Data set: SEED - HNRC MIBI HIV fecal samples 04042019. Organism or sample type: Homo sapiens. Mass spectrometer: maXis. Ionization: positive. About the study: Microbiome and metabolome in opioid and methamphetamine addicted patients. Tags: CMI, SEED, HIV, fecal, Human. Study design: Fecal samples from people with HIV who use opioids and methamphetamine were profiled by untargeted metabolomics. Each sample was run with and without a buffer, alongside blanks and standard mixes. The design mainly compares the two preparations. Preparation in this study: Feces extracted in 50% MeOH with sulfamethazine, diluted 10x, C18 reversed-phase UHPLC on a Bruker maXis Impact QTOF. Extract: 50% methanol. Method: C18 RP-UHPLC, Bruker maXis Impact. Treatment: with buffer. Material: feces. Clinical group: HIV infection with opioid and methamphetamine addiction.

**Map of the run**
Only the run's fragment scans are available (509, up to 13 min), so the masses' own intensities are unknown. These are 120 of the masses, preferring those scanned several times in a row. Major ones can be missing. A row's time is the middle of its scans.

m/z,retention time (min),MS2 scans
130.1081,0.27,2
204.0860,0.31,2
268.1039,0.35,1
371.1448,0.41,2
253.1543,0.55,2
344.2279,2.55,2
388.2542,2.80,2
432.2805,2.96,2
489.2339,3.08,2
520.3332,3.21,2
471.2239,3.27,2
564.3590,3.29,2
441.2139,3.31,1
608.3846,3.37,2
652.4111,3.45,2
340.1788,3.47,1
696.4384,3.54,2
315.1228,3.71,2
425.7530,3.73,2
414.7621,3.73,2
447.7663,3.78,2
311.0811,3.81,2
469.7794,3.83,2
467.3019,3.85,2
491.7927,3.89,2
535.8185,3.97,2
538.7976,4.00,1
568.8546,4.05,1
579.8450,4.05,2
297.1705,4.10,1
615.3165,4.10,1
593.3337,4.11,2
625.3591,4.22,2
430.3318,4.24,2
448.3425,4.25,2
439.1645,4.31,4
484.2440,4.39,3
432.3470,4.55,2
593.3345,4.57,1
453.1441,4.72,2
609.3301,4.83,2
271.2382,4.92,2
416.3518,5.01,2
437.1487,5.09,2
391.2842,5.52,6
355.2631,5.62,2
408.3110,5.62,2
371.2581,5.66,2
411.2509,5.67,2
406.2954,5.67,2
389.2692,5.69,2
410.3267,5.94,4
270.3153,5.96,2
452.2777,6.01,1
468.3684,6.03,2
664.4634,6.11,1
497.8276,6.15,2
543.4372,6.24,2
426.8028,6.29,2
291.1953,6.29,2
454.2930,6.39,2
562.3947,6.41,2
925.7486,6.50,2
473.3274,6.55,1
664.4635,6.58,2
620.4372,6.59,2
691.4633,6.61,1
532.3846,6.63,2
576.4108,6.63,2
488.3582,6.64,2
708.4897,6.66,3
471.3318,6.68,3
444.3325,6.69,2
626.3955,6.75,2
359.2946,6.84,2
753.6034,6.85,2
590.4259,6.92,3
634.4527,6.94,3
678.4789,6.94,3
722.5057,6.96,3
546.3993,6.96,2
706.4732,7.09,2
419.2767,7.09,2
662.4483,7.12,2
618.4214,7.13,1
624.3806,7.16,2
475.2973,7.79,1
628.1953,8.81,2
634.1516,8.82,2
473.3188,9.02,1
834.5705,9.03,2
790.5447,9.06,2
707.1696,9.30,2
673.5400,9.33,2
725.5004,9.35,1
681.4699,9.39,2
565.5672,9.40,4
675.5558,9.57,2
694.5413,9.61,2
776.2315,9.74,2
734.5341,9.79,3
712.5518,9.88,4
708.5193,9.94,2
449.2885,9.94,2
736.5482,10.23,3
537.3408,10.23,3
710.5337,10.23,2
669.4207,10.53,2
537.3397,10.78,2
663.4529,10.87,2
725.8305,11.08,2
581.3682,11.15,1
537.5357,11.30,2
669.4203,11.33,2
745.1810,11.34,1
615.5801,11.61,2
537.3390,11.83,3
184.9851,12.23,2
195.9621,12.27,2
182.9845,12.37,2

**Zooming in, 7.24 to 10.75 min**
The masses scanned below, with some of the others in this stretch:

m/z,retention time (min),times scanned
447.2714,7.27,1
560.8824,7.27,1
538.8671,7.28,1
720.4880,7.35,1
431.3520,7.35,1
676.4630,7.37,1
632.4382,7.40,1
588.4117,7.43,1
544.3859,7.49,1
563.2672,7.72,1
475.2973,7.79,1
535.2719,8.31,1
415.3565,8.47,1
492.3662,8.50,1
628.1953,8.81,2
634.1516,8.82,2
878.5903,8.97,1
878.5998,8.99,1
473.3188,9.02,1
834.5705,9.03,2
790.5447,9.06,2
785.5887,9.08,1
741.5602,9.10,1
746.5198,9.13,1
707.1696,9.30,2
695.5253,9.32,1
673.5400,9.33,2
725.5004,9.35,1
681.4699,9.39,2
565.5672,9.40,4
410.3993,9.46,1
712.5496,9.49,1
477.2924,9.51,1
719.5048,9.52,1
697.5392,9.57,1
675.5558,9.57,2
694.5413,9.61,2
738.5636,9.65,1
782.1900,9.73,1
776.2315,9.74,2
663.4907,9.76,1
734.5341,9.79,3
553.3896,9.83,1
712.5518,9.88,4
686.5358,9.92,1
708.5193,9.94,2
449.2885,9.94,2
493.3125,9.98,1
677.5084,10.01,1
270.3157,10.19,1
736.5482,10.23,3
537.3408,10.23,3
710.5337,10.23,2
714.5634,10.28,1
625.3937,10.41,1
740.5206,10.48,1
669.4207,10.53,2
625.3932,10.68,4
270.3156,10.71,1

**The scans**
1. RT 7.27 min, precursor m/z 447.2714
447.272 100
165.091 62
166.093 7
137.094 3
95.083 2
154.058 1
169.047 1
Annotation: Likely formula C24H40O6 ([M+Na]+, ion C24H40NaO6+). This scan alone may not settle the call. Estimated probability 0.87.
Fragment ions: 447.272 = C24H40NaO6+ precursor; 165.091 = C10H13O2+; 137.094 = C7H14NaO+

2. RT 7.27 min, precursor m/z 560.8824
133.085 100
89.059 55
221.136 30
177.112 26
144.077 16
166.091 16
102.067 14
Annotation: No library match. Formula: undetermined. Fragments with one fitting formula: 144.077 C5H10N3O2+, 89.059 C4H9O2+. Often a marker: 89.059 (polyethylene glycol unit); isomers are possible.

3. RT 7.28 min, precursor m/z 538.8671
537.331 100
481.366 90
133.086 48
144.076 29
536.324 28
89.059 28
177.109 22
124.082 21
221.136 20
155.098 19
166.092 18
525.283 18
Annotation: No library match. Formula: undetermined. Fragments with one fitting formula: 144.076 C5H10N3O2+, 133.086 C6H13O3+, 89.059 C4H9O2+. Often a marker: 133.086 (polyethylene glycol unit), 89.059 (polyethylene glycol unit); isomers are possible.

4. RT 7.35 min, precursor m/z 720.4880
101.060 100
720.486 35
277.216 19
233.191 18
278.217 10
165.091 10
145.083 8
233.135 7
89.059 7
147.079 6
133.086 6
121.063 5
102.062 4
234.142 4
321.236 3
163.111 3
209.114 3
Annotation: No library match. Formula: undetermined. Fragments with one fitting formula: 101.060 C5H9O2+, 89.059 C4H9O2+.

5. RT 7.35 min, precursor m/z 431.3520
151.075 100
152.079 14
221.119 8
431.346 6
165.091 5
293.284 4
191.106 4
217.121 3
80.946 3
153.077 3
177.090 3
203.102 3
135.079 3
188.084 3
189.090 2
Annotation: Likely formula C28H46O3 ([M+H]+, ion C28H47O3+). Estimated probability 0.83. Likely class: Prenol lipids.
Fragment ions: 165.091 = C10H13O2+; 151.075 = C9H11O2+
Candidates for C28H46O3 [M+H]+, with the chance of each: Cc1c(O)cc2c(c1C)OC(C)(C(=O)CCC(C)CCCC(C)CCCC(C)C)CC2 (in silico) 8%; Cc1c(O)cc2c(c1C)OC(C)(CCCC(C)CCCC(C)CCCC(C)C)CC2=O 4%; something else 88%

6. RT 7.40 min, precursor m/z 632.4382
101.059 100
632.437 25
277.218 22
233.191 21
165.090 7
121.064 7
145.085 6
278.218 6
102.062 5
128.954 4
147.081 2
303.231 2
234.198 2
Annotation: Likely formula C33H58O10 ([M+NH4]+, ion C33H62NO10+). Estimated probability 0.99.
Fragment ions: 632.437 = C33H62NO10+ precursor; 165.090 = C10H13O2+; 145.085 = C7H13O3+; 121.064 = C8H9O+; 101.059 = C5H9O2+
Candidates for C33H58O10 [M+NH4]+, with the chance of each: CCC(=O)OCCOCCOCCOCCOCCOCCOCCOCCOc1ccc(C(C)(C)CC(C)(C)C)cc1 (in silico) 8%; CCCCCCCCc1ccc(OCCOCCOCCOCCOCCOCCOCCOCCC(=O)OCC)cc1 3%; something else 89%

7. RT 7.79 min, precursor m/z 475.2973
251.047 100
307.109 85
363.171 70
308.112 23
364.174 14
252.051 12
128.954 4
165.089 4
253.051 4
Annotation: Likely formula C28H43O4P ([M+H]+, ion C28H44O4P+). Estimated probability 0.90. Likely class: Organic phosphoric acids and derivatives.
Fragment ions: 363.171 = C20H28O4P+; 307.109 = C16H20O4P+; 251.047 = C12H12O4P+

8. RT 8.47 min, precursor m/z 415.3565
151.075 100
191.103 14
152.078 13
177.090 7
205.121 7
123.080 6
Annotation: Likely formula C28H46O2 ([M+H]+, ion C28H47O2+). Estimated probability 0.70. Likely class: Prenol lipids.
Fragment ions: 177.090 = C11H13O2+; 151.075 = C9H11O2+; 123.080 = C8H11O+
Candidates for C28H46O2 [M+H]+, with the chance of each: CC(C)=CCCC(C)CCCC(C)CCCC1(C)CCc2cc(O)c(C)c(C)c2O1 28%; CC(C)=CCCC(C)CCCC(C)CCCC1(C)CCc2c(C)c(O)cc(C)c2O1 13%; something else 59%

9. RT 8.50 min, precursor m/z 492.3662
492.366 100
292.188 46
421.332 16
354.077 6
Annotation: Likely formula C27H51NO5 ([M+Na]+, ion C27H51NNaO5+). Estimated probability 0.73. Likely class: Carboxylic acids and derivatives. This scan alone may not settle the call.
Fragment ions: 492.366 = C27H51NNaO5+ precursor; 292.188 = C15H27NNaO3+

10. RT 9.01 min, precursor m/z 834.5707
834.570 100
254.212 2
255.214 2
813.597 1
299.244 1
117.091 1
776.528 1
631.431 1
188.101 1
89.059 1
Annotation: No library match. Formula: undetermined. Fragments with one fitting formula: 117.091 C6H13O2+, 89.059 C4H9O2+. Often a marker: 89.059 (polyethylene glycol unit); isomers are possible.

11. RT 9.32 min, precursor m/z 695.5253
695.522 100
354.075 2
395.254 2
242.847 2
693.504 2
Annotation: Ion formula probably C42H72NaO6+. This scan alone may not settle the call.

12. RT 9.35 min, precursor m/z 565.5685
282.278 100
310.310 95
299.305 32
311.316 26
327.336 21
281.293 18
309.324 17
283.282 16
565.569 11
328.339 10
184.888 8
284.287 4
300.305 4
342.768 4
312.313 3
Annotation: Likely N-[2-(hexadecanoylamino)ethyl]octadecanamide, CCCCCCCCCCCCCCCCCC(=O)NCCNC(=O)CCCCCCCCCCCCCCC or a close isomer (C36H72N2O2, [M+H]+). Estimated probability 0.73. Likely class: Fatty Acyls.
Fragment ions: 565.569 = C36H73N2O2+ precursor; 327.336 = C20H43N2O+; 310.310 = C20H40NO+; 299.305 = C18H39N2O+; 282.278 = C18H36NO+

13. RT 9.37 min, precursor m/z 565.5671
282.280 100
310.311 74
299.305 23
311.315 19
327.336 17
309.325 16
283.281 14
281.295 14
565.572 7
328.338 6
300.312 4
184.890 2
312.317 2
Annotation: Composition C36H73N2O2+; not identified further.

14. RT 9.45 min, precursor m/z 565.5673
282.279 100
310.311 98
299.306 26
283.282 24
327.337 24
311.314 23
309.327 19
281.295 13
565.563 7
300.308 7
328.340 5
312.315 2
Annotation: Likely N-[2-(hexadecanoylamino)ethyl]octadecanamide, CCCCCCCCCCCCCCCCCC(=O)NCCNC(=O)CCCCCCCCCCCCCCC or a close isomer (C36H72N2O2, [M+H]+).

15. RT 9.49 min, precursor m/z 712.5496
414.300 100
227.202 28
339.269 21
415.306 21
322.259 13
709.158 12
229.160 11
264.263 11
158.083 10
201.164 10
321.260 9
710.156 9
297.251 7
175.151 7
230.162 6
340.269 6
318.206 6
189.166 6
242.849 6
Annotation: Composition C44H74NO6+; not identified further. This scan alone may not settle the call.

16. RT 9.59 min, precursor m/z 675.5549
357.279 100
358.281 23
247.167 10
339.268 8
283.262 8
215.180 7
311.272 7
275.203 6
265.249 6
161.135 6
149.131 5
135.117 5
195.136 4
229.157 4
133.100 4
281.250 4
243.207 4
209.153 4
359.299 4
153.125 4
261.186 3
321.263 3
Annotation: Likely formula C42H74O6 ([M+H]+, ion C42H75O6+). This scan alone may not settle the call. Estimated probability 0.78.
Fragment ions: 357.279 = C24H37O2+; 339.268 = C24H35O+; 311.272 = C23H35+; 283.262 = C18H35O2+; 229.157 = C16H21O+; 149.131 = C11H17+; 135.117 = C10H15+; 133.100 = C10H13+
Candidates for C42H74O6 [M+H]+, with the chance of each: CCCCCCC(O)CCCCCCCCCCC(=O)OC1CCC2(C)C(C1)CC(O)C1C2CCC2(C)C(C(C)CCC(=O)O)CCC12 (in silico) 11%; CCCCCCCCCCCCCCCCCC(=O)OC1CCC2(C)C(C1)CC(O)C1C2CC(O)C2(C)C(C(C)CCC(=O)O)CCC12 4%; something else 85%

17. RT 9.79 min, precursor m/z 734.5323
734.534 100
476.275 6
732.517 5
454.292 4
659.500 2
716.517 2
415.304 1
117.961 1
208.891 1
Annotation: Likely formula C44H73NO6 ([M+Na]+, ion C44H73NNaO6+). Estimated probability 0.81. Likely class: Steroids and steroid derivatives. This scan alone may not settle the call.
Fragment ions: 734.534 = C44H73NNaO6+ precursor; 659.500 = C42H68NaO4+ loss of C2H5NO2; 476.275 = C28H39NNaO4+; 454.292 = C26H41NNaO4+; 415.304 = C23H43O6+
Candidates for C44H73NO6 [M+Na]+, with the chance of each: CCCCCC=CCC=CCCCCCCCC(=O)OC1CCC2(C)C(CCC3C2CC(O)C2(C)C(C(C)CCC(=O)NCC(=O)O)CCC32)C1 38%; CCCCCC=CCC=CCCCCCCCC(=O)OC1CCC2(C)C(C1)CC(O)C1C2CCC2(C)C(C(C)CCC(=O)NCC(=O)O)CCC12 (in silico) 4%; something else 58%

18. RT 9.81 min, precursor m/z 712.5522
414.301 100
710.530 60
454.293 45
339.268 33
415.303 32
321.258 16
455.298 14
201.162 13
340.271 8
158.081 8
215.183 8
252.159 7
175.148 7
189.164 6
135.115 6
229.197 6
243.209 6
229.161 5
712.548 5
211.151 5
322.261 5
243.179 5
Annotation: [M+H]+ of C44H73NO6; a weak lead is CCCCCC=CCC=CCCCCCCCC(=O)OC1CCC2(C)C(CCC3C2CC(O)C2(C)C(C(C)CCC(=O)NCC(=O)O)CCC32)C1 or something close to it. Estimated probability 0.57. Likely class: Steroids and steroid derivatives.
Fragment ions: 712.548 = C44H74NO6+ precursor; 454.293 = C28H40NO4+; 414.301 = C26H40NO3+; 339.268 = C24H35O+; 252.159 = C14H22NO3+; 189.164 = C14H21+; 175.148 = C13H19+; 158.081 = C7H12NO3+

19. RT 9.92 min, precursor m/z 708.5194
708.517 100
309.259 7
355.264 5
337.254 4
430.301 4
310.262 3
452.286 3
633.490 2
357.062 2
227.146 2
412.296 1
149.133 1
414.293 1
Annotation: Composition C42H71NNaO6+; not identified further. Another ion of the same compound would help confirm this.

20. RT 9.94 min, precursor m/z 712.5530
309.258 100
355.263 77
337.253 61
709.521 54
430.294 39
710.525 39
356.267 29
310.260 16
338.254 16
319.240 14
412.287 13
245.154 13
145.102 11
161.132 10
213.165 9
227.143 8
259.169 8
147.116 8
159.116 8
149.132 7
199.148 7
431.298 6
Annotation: Likely formula C44H73NO6 ([M+H]+, ion C44H74NO6+).

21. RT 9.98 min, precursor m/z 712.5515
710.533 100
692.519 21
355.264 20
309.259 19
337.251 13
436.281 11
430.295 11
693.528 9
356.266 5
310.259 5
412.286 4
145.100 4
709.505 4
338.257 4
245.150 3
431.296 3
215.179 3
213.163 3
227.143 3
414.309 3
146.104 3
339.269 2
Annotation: Likely formula C44H73NO6 ([M+H]+, ion C44H74NO6+).

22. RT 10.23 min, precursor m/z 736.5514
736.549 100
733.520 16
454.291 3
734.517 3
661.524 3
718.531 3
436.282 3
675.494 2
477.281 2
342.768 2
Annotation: Likely formula C44H75NO6 ([M+Na]+, ion C44H75NNaO6+).

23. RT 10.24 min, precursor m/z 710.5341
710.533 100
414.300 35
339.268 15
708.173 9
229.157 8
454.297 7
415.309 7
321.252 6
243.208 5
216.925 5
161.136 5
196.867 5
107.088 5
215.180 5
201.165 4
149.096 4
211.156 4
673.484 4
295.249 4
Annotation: Ion formula probably C44H72NO6+. This scan alone may not settle the call.

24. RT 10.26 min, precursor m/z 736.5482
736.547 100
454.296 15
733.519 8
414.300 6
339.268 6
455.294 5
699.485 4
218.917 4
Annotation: Likely formula C44H75NO6 ([M+Na]+, ion C44H75NNaO6+). Estimated probability 0.72. Likely class: Steroids and steroid derivatives.
Fragment ions: 736.547 = C44H75NNaO6+ precursor; 454.296 = C28H40NO4+; 414.300 = C26H40NO3+; 339.268 = C24H35O+
Candidates for C44H75NO6 [M+Na]+, with the chance of each: CCCCCCCCC=CCCCCCCCC(=O)OC1CCC2(C)C(CCC3C2CC(O)C2(C)C(C(C)CCC(=O)NCC(=O)O)CCC32)C1 (in silico) 17%; something else 83%

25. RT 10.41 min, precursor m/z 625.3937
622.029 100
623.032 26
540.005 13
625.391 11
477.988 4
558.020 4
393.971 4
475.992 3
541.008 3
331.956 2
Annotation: Ion formula probably C32H58NaO10+. Another ion of the same compound would help confirm this. Some main peaks are unassigned, so the spectrum may be mixed.

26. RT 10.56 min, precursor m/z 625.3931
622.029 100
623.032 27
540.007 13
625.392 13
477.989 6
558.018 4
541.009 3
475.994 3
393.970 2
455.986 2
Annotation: Ion formula probably C32H58NaO10+. Another ion of the same compound would help confirm this. Some main peaks are unassigned, so the spectrum may be mixed.

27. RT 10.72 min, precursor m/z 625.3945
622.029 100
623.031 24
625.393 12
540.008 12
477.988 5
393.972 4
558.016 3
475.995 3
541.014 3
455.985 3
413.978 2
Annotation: Ion formula probably C34H57O10+. The call may need more than this one scan. Some main peaks are unassigned, so the spectrum may be mixed.

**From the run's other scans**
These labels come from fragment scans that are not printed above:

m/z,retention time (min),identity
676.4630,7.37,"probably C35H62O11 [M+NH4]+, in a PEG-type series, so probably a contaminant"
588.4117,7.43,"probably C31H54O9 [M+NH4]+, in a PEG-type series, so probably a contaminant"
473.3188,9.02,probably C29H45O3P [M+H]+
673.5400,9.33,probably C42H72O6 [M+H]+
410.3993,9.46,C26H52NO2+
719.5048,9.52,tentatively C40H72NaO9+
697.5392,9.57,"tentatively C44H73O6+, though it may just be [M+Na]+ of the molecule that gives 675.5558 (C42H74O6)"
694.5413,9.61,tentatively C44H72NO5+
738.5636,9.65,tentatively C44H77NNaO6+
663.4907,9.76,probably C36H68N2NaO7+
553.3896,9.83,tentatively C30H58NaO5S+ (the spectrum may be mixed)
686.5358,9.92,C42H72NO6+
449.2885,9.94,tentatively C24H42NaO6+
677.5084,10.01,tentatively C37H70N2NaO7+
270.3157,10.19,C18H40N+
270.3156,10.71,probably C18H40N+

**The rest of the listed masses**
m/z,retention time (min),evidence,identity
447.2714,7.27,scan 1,probably C24H40O6 [M+Na]+
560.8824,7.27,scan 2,not assigned
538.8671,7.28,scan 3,not assigned
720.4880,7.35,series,"probably an ethoxylated polymer, one of a series 44.026 Da apart in neutral mass"
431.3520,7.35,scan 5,probably C28H46O3 [M+H]+
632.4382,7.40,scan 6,"probably C33H58O10 [M+NH4]+, in a PEG-type series, so probably a contaminant"
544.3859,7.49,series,"probably an ethoxylated polymer, one of a series 44.026 Da apart in neutral mass"
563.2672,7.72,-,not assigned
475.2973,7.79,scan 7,probably C28H43O4P [M+H]+
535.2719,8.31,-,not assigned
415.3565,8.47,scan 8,probably C28H46O2 [M+H]+
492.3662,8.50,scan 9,probably C27H51NO5 [M+Na]+
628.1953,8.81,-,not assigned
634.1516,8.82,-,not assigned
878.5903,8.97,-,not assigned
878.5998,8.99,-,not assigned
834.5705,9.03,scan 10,not assigned
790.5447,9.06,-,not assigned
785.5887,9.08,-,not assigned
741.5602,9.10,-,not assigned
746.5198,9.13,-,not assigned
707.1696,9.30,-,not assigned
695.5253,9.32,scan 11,tentatively C42H72NaO6+
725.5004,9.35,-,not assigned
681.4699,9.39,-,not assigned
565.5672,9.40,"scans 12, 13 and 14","likely N-[2-(hexadecanoylamino)ethyl]octadecanamide or an isomer, C36H72N2O2 [M+H]+, usually a lab contaminant"
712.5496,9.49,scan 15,probably C44H74NO6+
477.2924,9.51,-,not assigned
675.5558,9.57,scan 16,probably C42H74O6 [M+H]+
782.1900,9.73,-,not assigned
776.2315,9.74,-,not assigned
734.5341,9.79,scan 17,probably C44H73NO6 [M+Na]+
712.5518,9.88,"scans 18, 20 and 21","tentatively CCCCCC=CCC=CCCCCCCCC(=O)OC1CCC2(C)C(CCC3C2CC(O)C2(C)C(C(C)CCC(=O)NCC(=O)O)CCC32)C1 or an isomer, C44H73NO6 [M+H]+"
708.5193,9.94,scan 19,probably C42H71NNaO6+
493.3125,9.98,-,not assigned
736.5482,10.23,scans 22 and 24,probably C44H75NO6 [M+Na]+
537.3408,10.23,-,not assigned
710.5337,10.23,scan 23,tentatively C44H72NO6+
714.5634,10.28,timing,probably [M+H]+ of the molecule that gives 736.5482 (C44H75NO6)
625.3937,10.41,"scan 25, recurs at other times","tentatively C32H58NaO10+ (the spectrum may be mixed) (perhaps background, or a peak's tail)"
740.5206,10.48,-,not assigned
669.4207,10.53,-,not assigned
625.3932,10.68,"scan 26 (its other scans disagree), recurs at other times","tentatively C32H58NaO10+ (the spectrum may be mixed) (perhaps background, or a peak's tail)"

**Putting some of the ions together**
- At 10.23 min, 2 masses probably come from one molecule, C44H75NO6: 736.5482 [M+Na]+ and 714.5634 [M+H]+.